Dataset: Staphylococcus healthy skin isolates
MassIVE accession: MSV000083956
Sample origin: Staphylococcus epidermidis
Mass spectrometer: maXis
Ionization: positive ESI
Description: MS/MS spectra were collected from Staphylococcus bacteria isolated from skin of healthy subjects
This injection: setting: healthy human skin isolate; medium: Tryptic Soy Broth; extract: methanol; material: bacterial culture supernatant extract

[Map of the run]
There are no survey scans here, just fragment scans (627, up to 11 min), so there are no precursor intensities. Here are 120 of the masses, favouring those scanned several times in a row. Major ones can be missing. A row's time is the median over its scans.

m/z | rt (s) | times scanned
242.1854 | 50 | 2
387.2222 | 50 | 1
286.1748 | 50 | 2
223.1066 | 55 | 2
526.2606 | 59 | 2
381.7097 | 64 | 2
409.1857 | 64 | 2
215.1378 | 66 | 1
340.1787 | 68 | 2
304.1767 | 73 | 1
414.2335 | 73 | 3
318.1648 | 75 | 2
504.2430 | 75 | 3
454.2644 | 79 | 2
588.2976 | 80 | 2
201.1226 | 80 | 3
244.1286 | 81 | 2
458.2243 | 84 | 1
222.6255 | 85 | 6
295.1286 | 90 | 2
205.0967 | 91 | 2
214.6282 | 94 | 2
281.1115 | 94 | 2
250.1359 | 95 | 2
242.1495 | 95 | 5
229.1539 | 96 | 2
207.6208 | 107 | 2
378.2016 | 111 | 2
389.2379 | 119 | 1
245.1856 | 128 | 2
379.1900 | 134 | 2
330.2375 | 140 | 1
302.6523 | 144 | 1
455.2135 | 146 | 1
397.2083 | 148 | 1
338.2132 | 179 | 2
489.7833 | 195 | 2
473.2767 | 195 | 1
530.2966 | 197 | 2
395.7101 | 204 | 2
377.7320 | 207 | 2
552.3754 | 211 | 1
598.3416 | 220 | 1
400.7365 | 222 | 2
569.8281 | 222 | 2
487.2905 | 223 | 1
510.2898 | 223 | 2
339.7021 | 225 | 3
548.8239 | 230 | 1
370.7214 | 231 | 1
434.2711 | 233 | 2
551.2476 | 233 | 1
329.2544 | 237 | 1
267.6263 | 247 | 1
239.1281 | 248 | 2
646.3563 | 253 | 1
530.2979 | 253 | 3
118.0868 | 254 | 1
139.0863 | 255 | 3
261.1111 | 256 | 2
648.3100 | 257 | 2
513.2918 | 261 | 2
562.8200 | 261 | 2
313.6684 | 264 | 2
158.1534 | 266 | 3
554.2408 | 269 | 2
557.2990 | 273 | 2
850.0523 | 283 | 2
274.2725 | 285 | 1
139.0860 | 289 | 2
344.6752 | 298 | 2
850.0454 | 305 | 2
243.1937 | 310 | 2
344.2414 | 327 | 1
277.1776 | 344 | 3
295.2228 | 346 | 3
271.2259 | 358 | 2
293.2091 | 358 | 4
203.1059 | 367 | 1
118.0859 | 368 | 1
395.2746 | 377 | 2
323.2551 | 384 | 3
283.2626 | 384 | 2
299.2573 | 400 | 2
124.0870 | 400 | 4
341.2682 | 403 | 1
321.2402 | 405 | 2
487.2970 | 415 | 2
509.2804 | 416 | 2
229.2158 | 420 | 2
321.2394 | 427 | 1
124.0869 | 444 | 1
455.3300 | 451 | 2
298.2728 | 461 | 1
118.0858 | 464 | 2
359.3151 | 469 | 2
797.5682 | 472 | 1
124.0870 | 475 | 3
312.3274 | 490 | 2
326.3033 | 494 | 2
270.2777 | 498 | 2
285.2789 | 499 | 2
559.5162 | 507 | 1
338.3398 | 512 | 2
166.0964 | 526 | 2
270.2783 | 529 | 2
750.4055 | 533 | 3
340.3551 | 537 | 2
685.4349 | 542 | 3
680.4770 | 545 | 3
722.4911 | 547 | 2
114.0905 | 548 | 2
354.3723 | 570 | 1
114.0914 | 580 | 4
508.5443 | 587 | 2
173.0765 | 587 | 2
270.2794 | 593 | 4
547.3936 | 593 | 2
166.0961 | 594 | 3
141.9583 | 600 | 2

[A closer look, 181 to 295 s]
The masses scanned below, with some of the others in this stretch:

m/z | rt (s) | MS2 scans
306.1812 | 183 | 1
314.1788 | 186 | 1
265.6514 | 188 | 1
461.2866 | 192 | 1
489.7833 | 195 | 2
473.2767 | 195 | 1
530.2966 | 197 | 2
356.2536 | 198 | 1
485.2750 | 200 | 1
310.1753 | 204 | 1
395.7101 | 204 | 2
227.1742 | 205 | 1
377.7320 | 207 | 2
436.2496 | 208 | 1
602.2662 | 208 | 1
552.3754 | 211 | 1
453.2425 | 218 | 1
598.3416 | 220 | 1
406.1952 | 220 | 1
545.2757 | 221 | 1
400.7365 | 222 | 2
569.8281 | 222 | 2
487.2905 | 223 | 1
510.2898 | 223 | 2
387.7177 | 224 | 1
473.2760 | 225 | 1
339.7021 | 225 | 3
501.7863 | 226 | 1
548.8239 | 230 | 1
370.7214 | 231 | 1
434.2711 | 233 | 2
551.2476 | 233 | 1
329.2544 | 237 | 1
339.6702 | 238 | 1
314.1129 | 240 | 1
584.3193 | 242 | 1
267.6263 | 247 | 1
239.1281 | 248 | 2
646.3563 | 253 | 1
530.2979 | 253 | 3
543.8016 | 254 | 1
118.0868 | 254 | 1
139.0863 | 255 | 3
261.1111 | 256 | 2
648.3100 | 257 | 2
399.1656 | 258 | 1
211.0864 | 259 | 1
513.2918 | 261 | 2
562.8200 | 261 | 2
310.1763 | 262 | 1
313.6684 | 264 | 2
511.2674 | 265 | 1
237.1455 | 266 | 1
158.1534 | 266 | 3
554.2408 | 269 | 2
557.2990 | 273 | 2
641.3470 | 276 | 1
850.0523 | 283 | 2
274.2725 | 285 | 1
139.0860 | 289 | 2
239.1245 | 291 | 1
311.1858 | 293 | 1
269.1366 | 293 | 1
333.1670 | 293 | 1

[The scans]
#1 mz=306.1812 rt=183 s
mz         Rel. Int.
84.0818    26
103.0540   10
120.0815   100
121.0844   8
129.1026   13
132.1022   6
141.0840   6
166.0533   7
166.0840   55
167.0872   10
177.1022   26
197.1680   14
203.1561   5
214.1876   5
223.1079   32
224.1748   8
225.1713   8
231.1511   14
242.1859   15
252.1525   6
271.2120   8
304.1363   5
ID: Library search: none. Ranked ion formulas (unconfirmed): C16H24N3O3+ 0.39. Mass differences fit C2H5NO2 to 231.1511. Small ions: 84.0818 C5H10N+. Often a marker: 84.0818 (lysine or pipecolate immonium); isomers are possible.

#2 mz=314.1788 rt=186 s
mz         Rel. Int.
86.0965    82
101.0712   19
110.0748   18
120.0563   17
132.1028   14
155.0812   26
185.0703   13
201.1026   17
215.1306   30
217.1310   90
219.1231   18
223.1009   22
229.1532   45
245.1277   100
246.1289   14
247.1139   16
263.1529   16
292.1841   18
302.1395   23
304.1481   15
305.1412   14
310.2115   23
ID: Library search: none. Formula: undetermined. Small ions: 101.0712 C4H9N2O+, 86.0965 C5H12N+. Often a marker: 86.0965 (leucine or isoleucine immonium); isomers are possible.

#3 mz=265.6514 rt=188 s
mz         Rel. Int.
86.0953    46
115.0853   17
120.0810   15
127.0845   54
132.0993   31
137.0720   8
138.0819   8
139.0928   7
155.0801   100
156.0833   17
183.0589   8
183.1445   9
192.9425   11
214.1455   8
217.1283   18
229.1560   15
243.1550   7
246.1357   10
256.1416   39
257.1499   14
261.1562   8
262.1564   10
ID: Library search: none. Formula: undetermined.

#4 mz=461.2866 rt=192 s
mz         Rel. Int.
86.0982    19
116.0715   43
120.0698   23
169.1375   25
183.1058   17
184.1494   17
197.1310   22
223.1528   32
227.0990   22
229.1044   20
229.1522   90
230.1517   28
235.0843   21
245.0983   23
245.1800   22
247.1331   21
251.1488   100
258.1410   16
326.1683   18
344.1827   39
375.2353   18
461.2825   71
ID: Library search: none. Formula: undetermined. Small ions: 116.0715 C5H10NO2+, 86.0982 C5H12N+. Often a marker: 86.0982 (leucine or isoleucine immonium); isomers are possible.

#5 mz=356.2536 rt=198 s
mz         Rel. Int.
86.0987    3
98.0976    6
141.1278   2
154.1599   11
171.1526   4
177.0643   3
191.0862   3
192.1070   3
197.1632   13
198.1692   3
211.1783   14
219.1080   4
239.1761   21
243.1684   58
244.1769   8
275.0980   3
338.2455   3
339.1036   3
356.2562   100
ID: Likely formula C18H33N3O4 ([M+H]+, ion C18H34N3O4+). Confidence 0.70. Likely class: Carboxylic acids and derivatives. This scan alone may not settle the call.
Assigned peaks:
  356.2562 C18H34N3O4+ precursor
  338.2455 C18H32N3O3+ (H2O lost)
  243.1684 C12H23N2O3+
  239.1761 C13H23N2O2+
  211.1783 C12H23N2O+
  197.1632 C11H21N2O+
  191.0862 C15H11+
  177.0643 C9H9N2O2+
  154.1599 C10H20N+
  141.1278 C9H17O+
  98.0976 C6H12N+

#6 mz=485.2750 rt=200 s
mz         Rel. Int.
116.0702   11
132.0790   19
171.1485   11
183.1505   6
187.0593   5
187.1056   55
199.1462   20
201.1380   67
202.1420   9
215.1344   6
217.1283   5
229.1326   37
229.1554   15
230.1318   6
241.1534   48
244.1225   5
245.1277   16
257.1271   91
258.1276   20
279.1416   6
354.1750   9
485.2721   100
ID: Likely formula C26H36N4O5 ([M+H]+, ion C26H37N4O5+). Confidence 0.85. Likely class: Carboxylic acids and derivatives. This scan alone may not settle the call.
Assigned peaks:
  485.2721 C26H37N4O5+ precursor
  279.1416 C13H19N4O3+
  245.1277 C14H17N2O2+
  241.1534 C12H21N2O3+
  229.1554 C11H21N2O3+
  229.1326 C14H17N2O+
  217.1283 C8H17N4O3+
  201.1380 C13H17N2+
  187.1056 C8H15N2O3+
  183.1505 C10H19N2O+
  171.1485 C9H19N2O+
  132.0790 C9H10N+
  116.0702 C5H10NO2+

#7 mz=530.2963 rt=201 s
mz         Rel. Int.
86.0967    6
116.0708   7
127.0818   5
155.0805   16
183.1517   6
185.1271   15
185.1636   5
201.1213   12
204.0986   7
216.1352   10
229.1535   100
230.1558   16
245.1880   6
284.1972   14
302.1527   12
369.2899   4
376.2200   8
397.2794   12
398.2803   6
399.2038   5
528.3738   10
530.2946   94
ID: Likely formula C27H39N5O6 ([M+H]+, ion C27H40N5O6+). Confidence 0.92. Likely class: Polypeptides. This scan alone may not settle the call.
Ranked candidates for C27H39N5O6 [M+H]+:
  CCC(C)C(NC(=O)C1CCCN1C(=O)C(Cc1ccccc1)NC(=O)C1CCCN1C(=O)CN)C(=O)O 0.40
  CC(C)CC(NC(=O)C1CCCN1C(=O)C(Cc1ccccc1)NC(=O)C1CCCN1C(=O)CN)C(=O)O 0.13
  other 0.47
Assigned peaks:
  530.2946 C27H40N5O6+ precursor
  302.1527 C16H20N3O3+
  229.1535 C11H21N2O3+
  216.1352 C9H18N3O3+
  204.0986 C7H14N3O4+
  185.1636 C10H21N2O+
  185.1271 C9H17N2O2+
  155.0805 C7H11N2O2+
  116.0708 C5H10NO2+
  86.0967 C5H12N+

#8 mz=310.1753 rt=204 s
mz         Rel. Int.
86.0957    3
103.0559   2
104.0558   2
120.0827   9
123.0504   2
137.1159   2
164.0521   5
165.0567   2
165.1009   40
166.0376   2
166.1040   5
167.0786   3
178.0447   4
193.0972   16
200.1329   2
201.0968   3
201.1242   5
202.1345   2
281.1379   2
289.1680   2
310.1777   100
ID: Likely formula C15H23N3O4 ([M+H]+, ion C15H24N3O4+). Confidence 0.80. Likely class: Carboxylic acids and derivatives. This scan alone may not settle the call.
Assigned peaks:
  310.1777 C15H24N3O4+ precursor
  202.1345 C12H16N3+
  201.1242 C9H17N2O3+
  193.0972 C10H13N2O2+
  165.1009 C9H13N2O+
  103.0559 C8H7+
  86.0957 C5H12N+

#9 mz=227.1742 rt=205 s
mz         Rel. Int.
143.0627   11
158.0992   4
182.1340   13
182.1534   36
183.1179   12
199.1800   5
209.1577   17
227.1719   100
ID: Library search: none. Formula: undetermined. Mass differences fit CO to 199.1800, CH3NO to 182.1534.

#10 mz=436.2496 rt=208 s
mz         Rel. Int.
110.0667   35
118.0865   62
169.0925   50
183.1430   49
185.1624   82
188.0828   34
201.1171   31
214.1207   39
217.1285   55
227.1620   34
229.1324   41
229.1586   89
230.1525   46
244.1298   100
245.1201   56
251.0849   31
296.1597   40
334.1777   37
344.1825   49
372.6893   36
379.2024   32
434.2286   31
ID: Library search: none. Formula: undetermined. Small ions: 118.0865 C5H12NO2+.

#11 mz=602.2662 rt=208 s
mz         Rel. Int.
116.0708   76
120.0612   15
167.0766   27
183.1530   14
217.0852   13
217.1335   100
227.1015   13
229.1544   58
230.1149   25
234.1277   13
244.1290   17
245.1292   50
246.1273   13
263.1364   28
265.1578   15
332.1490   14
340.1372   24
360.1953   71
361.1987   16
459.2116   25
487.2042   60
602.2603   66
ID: Likely formula C29H39N5O7S ([M+H]+, ion C29H40N5O7S+). Confidence 0.90. Likely class: Polypeptides.
Ranked candidates for C29H39N5O7S [M+H]+:
  CSCCC(NC(=O)C1CCC(=O)N1)C(=O)N1CCCC1C(=O)NC(Cc1ccccc1)C(=O)N1CCCC1C(=O)O (in silico) 0.15
  other 0.85
Assigned peaks:
  602.2603 C29H40N5O7S+ precursor
  487.2042 C24H31N4O5S+
  244.1290 C10H18N3O4+
  229.1544 C11H21N2O3+
  227.1015 C10H15N2O4+
  217.1335 C13H17N2O+
  217.0852 C13H13O3+
  116.0708 C5H10NO2+

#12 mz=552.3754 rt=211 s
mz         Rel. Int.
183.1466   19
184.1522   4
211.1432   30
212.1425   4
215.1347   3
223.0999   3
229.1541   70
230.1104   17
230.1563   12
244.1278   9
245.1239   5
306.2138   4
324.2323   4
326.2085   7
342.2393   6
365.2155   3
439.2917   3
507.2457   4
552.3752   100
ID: Likely formula C28H49N5O6 ([M+H]+, ion C28H50N5O6+). Confidence 0.85.
Ranked candidates for C28H49N5O6 [M+H]+:
  CC(C)CC(N)C(=O)N1CCCC1C(=O)NC(CC(C)C)C(=O)N1CCCC1C(=O)NC(CC(C)C)C(=O)O 0.11
  CCC(C)C(N)C(=O)N1CCCC1C(=O)NC(C(=O)N1CCCC1C(=O)NC(C(=O)O)C(C)CC)C(C)CC (in silico) 0.04
  other 0.85
Assigned peaks:
  552.3752 C28H50N5O6+ precursor
  365.2155 C18H29N4O4+
  326.2085 C16H28N3O4+
  245.1239 C9H17N4O4+
  244.1278 C10H18N3O4+
  229.1541 C11H21N2O3+
  212.1425 C15H18N+
  211.1432 C11H19N2O2+

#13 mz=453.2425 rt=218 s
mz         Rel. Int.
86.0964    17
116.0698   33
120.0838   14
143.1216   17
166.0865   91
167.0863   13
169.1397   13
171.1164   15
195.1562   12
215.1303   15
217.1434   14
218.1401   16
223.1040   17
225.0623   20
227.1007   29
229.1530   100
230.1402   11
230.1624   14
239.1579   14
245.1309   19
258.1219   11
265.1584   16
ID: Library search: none. Formula: undetermined. Small ions: 116.0698 C5H10NO2+, 86.0964 C5H12N+. Often a marker: 86.0964 (leucine or isoleucine immonium); isomers are possible.

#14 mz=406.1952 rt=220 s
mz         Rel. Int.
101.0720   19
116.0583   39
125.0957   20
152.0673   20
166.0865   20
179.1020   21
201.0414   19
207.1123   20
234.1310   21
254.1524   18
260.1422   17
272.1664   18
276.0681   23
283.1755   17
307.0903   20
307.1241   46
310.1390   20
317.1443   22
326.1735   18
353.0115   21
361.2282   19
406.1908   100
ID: Likely formula C18H29N3O6 ([M+Na]+, ion C18H29N3NaO6+). This ion alone may not settle the call. Confidence 0.89.
Assigned peaks:
  406.1908 C18H29N3NaO6+ precursor
  317.1443 C15H22N2NaO4+ (C3H7NO2 lost)
  307.1241 C13H20N2NaO5+ (C5H9NO lost)
  307.0903 C12H16N2NaO6+ (C6H13N lost)
  283.1755 C16H24N2NaO+
  272.1664 C17H22NO2+
  234.1310 C10H20NO5+
  166.0865 C9H12NO2+
  125.0957 C8H13O+
  101.0720 C4H9N2O+

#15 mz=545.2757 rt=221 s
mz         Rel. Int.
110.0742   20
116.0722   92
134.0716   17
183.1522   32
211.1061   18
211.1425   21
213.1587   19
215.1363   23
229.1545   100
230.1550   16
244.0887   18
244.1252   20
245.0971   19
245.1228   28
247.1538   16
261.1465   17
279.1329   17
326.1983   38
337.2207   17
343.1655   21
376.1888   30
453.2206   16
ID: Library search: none. Formula: undetermined. Small ions: 116.0722 C5H10NO2+.

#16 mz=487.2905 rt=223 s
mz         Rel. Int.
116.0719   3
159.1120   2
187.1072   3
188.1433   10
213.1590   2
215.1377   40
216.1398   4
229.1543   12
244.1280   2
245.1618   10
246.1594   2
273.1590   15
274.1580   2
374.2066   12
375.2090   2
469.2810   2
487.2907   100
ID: Ion formula probably C26H39N4O5+. Confidence 0.75.
Assigned peaks:
  487.2907 C26H39N4O5+ precursor
  469.2810 C26H37N4O4+ (H2O lost)
  273.1590 C16H21N2O2+
  246.1594 C14H20N3O+
  244.1280 C10H18N3O4+
  229.1543 C11H21N2O3+
  215.1377 C10H19N2O3+
  213.1590 C11H21N2O2+
  188.1433 C13H18N+
  187.1072 C8H15N2O3+
  159.1120 C7H15N2O2+
  116.0719 C5H10NO2+

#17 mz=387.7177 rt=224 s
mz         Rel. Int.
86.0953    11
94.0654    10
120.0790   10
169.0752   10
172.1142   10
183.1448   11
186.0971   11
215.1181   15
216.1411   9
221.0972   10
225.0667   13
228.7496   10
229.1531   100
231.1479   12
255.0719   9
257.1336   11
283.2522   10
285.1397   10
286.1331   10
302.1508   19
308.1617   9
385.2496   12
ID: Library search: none. Formula: undetermined. Small ions: 86.0953 C5H12N+.

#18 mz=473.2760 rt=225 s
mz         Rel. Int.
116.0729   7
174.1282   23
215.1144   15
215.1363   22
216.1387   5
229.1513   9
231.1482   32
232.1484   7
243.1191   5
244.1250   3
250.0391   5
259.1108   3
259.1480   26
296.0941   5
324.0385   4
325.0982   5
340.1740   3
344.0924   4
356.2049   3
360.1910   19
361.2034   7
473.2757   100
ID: Ion formula probably C25H37N4O5+. This scan alone may not settle the call. Confidence 0.76.
Assigned peaks:
  473.2757 C25H37N4O5+ precursor
  259.1480 C20H19+
  259.1108 C19H15O+
  243.1191 C19H15+
  231.1482 C14H19N2O+
  215.1363 C10H19N2O3+
  215.1144 C8H15N4O3+
  174.1282 C12H16N+

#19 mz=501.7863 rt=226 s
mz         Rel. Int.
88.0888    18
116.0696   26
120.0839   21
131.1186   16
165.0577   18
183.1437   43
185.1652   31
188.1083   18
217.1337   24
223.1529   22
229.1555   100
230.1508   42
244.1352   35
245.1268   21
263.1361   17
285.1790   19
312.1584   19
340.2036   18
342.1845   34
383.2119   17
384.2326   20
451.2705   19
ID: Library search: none. Formula: undetermined. Small ions: 116.0696 C5H10NO2+.

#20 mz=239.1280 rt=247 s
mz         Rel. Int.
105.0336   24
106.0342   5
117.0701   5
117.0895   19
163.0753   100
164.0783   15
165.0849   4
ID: Likely formula C13H18O4 ([M+H]+, ion C13H19O4+). Confidence 0.99. Likely class: Benzene and substituted derivatives.
Assigned peaks:
  163.0753 C10H11O2+ (C3H8O2 lost)
  117.0895 C6H13O2+
  117.0701 C9H9+
  105.0336 C7H5O+

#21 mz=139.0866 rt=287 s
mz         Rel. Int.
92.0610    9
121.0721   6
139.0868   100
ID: Likely formula C7H10N2O ([M+H]+, ion C7H11N2O+).

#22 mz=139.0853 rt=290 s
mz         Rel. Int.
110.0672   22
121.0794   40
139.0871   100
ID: Ion formula probably C7H11N2O+. This scan alone may not settle the call.

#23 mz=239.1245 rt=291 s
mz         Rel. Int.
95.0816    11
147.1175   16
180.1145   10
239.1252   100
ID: Likely formula C11H20O4 ([M+Na]+, ion C11H20NaO4+). This ion alone may not settle the call. Confidence 0.89.
Assigned peaks:
  239.1252 C11H20NaO4+ precursor
  147.1175 C11H15+

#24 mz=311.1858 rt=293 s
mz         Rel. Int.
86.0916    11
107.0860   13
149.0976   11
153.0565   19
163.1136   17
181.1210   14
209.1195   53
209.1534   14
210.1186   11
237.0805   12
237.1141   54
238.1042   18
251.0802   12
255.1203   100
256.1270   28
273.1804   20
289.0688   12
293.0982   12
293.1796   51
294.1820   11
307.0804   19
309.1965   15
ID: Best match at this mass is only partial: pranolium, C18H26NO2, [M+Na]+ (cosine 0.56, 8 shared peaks). Formula: undetermined. Small ions: 107.0860 C8H11+.

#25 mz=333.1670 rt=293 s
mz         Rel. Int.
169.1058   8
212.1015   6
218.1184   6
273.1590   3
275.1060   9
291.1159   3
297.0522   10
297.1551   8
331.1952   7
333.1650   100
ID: Ion formula probably C17H26NaO5+. This ion alone may not settle the call.

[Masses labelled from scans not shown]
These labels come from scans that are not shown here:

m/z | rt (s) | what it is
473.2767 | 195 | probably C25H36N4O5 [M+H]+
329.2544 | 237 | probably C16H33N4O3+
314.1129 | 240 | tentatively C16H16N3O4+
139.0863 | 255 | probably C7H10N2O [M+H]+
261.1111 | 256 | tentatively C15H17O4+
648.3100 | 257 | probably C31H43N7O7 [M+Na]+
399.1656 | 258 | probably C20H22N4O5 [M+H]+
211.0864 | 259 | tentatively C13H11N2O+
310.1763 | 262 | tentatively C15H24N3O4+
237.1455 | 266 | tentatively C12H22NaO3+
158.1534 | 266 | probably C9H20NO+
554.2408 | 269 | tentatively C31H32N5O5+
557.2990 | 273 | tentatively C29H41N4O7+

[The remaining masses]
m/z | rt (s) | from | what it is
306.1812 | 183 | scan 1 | unassigned
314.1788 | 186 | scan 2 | unassigned
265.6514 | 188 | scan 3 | unassigned
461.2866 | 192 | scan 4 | unassigned
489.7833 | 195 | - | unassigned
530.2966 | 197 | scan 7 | probably C27H39N5O6 [M+H]+
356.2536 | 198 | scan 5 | probably C18H33N3O4 [M+H]+
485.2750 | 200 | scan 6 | probably C26H36N4O5 [M+H]+
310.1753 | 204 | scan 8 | probably C15H23N3O4 [M+H]+
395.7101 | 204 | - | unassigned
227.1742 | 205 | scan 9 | unassigned
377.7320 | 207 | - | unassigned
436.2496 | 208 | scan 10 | unassigned
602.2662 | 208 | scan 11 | probably C29H39N5O7S [M+H]+
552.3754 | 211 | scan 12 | probably C28H49N5O6 [M+H]+
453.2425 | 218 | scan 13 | unassigned
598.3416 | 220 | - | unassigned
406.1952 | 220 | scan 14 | probably C18H29N3O6 [M+Na]+
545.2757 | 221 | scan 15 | unassigned
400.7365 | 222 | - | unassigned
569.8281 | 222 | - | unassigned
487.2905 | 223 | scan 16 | tentatively C26H39N4O5+
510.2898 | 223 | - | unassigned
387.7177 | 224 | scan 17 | unassigned
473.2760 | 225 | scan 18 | tentatively C25H37N4O5+
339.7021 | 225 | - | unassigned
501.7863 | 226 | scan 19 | unassigned
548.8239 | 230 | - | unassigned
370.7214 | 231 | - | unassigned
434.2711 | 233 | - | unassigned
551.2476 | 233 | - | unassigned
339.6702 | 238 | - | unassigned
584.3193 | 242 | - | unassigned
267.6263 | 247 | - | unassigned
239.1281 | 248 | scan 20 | probably C13H18O4 [M+H]+
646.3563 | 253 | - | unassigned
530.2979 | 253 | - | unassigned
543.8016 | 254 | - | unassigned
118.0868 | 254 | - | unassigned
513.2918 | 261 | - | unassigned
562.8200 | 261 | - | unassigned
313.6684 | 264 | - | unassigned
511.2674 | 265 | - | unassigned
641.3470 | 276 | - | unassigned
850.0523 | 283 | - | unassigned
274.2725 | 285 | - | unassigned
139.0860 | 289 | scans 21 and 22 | probably C7H10N2O [M+H]+
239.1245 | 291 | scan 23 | probably C11H20O4 [M+Na]+
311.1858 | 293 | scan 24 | unassigned
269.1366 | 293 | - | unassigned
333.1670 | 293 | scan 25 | tentatively C17H26NaO5+